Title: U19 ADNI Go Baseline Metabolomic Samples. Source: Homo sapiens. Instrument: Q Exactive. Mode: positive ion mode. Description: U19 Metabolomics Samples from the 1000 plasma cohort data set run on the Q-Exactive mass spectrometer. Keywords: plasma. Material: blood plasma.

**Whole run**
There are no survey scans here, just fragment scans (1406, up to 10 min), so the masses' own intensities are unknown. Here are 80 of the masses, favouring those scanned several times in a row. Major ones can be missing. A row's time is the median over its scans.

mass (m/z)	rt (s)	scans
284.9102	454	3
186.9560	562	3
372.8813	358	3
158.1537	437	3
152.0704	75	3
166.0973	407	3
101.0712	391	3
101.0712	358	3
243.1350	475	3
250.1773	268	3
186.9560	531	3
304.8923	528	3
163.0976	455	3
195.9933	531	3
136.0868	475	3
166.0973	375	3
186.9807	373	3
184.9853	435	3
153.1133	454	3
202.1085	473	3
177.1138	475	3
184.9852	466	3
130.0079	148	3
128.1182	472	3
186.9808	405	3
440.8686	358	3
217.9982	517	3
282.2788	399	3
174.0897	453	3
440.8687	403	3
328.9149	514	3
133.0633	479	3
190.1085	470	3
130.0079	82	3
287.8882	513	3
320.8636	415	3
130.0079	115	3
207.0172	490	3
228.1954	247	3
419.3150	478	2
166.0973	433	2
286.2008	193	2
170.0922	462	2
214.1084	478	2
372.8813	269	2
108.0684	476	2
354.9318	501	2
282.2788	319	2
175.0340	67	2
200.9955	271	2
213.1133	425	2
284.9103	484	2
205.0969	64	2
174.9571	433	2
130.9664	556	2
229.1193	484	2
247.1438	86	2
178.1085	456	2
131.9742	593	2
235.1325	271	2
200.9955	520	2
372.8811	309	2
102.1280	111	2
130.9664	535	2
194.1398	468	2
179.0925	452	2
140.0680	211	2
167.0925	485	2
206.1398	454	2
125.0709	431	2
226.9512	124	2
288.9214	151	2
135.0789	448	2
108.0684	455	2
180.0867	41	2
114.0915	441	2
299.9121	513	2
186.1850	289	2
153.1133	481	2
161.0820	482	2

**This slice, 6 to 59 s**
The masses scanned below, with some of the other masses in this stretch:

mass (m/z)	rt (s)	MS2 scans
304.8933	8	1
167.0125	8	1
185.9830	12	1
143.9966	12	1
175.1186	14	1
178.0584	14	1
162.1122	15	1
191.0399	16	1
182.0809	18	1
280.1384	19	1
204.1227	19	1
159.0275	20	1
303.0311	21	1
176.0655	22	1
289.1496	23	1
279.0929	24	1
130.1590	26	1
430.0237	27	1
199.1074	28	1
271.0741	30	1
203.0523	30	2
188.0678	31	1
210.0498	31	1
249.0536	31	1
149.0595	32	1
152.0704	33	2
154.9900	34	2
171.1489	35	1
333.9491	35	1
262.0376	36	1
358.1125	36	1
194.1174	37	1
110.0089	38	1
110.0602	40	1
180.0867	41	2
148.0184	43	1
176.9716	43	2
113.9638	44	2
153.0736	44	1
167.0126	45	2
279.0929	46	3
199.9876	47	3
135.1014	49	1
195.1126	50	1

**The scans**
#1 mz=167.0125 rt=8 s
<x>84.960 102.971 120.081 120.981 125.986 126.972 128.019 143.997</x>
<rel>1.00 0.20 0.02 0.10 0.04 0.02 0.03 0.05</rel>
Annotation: Likely inorganic or metal-containing ion.

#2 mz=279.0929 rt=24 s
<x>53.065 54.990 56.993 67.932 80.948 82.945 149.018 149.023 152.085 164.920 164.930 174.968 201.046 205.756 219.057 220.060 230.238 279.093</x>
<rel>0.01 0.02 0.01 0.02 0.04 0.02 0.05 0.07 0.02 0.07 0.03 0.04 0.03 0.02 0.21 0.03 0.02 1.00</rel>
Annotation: Best ion formula, uncertain: C18H16OP+. This scan alone may not settle the call.

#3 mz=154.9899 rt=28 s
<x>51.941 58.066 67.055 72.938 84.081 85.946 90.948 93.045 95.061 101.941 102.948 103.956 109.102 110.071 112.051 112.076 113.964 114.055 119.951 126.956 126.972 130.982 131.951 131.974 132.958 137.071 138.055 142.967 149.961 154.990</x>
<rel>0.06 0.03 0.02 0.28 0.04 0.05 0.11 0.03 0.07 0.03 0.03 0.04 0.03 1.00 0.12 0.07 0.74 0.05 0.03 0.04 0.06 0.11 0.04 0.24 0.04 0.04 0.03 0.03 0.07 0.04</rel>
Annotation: Likely inorganic or metal-containing ion.

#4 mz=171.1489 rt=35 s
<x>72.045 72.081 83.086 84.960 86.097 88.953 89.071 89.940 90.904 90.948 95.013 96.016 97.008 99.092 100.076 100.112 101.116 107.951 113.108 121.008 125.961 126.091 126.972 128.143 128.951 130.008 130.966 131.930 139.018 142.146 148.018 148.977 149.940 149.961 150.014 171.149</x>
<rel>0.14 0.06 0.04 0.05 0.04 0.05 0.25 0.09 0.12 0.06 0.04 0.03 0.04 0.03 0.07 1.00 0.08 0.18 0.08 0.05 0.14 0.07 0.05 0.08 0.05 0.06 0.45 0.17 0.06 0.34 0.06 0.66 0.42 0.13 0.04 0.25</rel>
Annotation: Likely formula C9H18N2O ([M+H]+, ion C9H19N2O+). Much of the strong signal is not assigned to this ion.

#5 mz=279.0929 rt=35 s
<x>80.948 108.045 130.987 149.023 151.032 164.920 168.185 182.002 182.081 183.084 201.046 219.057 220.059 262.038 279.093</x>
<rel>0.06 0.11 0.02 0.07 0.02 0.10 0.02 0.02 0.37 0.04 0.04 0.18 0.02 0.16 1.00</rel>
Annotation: Best ion formula, uncertain: C18H16OP+. This scan alone may not settle the call.

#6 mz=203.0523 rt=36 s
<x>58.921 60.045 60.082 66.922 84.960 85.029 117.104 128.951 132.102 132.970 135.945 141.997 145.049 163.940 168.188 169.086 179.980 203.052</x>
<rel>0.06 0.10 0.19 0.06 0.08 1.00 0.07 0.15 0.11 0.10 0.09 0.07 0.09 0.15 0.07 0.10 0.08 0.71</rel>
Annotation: Likely formula C6H12O6 ([M+Na]+, ion C6H12NaO6+). This scan alone may not settle the call.
Peaks: 203.052 C6H12NaO6+ precursor; 145.049 C6H9O4+; 85.029 C4H5O2+
Possible structures for C6H12O6 [M+Na]+ (probability): myo-Inositol, OC1C(O)C(O)C(O)C(O)C1O 17%; 2-(dihydroxymethyl)-5-(hydroxymethyl)oxolane-3,4-diol, OCC1OC(C(O)O)C(O)C1O 3%; 2-(dihydroxymethyl)oxane-3,4,5-triol, OC(O)C1OCC(O)C(O)C1O 3%; other 77%

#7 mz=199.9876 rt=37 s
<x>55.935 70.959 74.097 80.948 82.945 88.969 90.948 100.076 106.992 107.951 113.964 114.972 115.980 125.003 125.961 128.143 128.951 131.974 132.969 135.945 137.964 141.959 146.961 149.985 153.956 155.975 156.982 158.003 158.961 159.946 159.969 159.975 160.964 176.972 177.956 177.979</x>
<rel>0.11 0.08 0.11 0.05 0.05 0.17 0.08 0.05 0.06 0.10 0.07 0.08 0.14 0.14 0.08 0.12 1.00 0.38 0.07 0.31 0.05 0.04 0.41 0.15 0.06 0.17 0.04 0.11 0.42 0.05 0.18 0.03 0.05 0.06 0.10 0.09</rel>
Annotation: Likely inorganic or metal-containing ion.

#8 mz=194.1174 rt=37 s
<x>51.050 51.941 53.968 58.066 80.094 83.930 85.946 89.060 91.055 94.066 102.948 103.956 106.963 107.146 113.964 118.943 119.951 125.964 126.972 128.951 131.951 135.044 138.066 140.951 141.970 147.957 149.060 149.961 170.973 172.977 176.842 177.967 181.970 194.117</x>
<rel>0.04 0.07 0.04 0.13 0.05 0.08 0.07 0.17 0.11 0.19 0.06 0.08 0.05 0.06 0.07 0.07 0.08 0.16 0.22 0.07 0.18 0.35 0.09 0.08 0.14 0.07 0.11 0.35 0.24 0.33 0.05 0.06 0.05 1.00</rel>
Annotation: The ion is C11H16NO2+. This scan alone may not settle the call.

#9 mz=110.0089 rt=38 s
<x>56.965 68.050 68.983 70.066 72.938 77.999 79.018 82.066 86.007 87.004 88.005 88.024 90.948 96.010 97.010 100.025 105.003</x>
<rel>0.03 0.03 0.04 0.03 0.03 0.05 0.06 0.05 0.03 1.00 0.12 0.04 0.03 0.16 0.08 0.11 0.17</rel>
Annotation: Reads as magnesium adduct ion (MgC3H4NO2+).

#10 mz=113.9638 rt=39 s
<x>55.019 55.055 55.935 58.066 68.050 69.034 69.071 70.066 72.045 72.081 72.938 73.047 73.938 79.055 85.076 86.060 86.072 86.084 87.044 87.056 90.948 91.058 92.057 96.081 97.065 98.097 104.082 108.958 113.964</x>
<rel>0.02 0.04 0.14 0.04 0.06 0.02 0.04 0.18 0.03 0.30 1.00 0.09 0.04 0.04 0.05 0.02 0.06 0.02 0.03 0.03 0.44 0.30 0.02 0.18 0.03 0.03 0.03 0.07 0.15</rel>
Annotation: Reads as iron adduct ion (FeC2H4NO+).

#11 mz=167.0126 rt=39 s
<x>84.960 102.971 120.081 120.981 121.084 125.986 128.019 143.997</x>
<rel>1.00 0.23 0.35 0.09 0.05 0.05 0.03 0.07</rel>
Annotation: Reads as calcium adduct ion (CaC5H7N2O2+).

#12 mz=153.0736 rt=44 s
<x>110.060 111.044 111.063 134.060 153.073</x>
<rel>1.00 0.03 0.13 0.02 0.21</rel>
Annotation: [M+H]+ of C8H9NO2, probably Acetaminophen, CC(=O)Nc1ccc(O)cc1. What was isolated is the M+1 isotope of that ion.

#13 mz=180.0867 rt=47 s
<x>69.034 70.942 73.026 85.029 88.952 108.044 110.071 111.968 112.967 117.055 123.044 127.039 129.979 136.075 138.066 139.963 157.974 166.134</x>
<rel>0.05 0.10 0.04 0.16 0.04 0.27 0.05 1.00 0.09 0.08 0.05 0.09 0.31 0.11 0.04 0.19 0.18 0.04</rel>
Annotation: Best ion formula, uncertain: C6H14NO5+. The call may need more than this one scan. Much of the strong signal is not assigned to this ion.

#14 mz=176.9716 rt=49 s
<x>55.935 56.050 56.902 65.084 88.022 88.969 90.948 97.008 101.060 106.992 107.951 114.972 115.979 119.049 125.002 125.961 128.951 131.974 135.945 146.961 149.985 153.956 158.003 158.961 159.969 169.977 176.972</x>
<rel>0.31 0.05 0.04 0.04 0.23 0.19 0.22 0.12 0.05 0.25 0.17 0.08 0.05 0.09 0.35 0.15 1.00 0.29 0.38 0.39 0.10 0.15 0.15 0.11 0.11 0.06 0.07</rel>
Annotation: Likely inorganic or metal-containing ion.

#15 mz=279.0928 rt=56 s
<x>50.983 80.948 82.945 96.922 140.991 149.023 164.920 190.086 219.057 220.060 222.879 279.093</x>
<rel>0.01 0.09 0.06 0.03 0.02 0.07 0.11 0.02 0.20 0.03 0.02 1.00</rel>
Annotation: The ion is C18H16OP+. This scan alone may not settle the call.

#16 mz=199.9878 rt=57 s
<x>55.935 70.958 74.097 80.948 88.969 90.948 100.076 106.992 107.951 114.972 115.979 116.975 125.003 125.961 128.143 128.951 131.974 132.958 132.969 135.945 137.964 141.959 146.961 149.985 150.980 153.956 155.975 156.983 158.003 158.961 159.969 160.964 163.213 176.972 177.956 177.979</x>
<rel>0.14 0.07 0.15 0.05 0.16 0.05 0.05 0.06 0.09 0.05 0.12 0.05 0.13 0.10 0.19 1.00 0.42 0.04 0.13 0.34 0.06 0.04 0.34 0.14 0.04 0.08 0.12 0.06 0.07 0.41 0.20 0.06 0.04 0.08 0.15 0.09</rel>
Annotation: Likely inorganic or metal-containing ion.

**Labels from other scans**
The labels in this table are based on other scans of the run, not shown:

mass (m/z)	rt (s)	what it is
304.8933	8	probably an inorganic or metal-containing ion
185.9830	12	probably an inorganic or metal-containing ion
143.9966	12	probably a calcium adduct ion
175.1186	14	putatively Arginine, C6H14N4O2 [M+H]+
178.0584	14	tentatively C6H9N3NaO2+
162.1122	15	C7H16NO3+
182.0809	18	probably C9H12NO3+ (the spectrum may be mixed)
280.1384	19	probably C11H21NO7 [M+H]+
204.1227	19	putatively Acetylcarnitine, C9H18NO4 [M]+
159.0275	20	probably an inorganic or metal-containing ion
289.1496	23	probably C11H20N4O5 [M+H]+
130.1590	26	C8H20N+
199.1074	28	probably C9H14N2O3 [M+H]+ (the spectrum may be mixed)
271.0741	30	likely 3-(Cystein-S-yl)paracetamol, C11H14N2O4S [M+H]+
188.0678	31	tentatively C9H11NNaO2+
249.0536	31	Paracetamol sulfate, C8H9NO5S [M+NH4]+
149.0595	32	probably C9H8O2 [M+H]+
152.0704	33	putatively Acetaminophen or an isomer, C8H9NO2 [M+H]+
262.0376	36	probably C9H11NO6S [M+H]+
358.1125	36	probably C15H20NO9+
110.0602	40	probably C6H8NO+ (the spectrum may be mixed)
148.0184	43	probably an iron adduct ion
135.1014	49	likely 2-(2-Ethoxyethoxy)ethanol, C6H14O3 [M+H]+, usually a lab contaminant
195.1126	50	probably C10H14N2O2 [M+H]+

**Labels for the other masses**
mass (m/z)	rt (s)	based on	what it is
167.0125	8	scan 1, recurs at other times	probably an inorganic or metal-containing ion (perhaps background, or a peak's tail)
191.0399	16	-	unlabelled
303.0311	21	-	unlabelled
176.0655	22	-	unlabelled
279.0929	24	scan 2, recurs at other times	tentatively C18H16OP+ (perhaps background, or a peak's tail)
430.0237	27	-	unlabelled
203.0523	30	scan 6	probably C6H12O6 [M+Na]+
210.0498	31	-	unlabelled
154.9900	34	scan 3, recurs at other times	probably an inorganic or metal-containing ion (perhaps background, or a peak's tail)
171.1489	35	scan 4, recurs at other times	probably C9H18N2O [M+H]+ (the spectrum may be mixed) (perhaps background, or a peak's tail)
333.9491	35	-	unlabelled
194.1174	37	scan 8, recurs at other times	probably C11H16NO2+ (perhaps background, or a peak's tail)
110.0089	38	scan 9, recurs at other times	probably a magnesium adduct ion (perhaps background, or a peak's tail)
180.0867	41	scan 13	tentatively C6H14NO5+ (the spectrum may be mixed)
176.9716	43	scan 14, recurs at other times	probably an inorganic or metal-containing ion (perhaps background, or a peak's tail)
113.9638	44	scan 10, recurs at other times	probably an iron adduct ion (perhaps background, or a peak's tail)
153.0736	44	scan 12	perhaps an isotope peak of C8H10NO2+
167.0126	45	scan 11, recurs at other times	probably a calcium adduct ion (perhaps background, or a peak's tail)
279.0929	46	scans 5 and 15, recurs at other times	tentatively C18H16OP+ (perhaps background, or a peak's tail)
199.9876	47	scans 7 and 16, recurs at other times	probably an inorganic or metal-containing ion (perhaps background, or a peak's tail)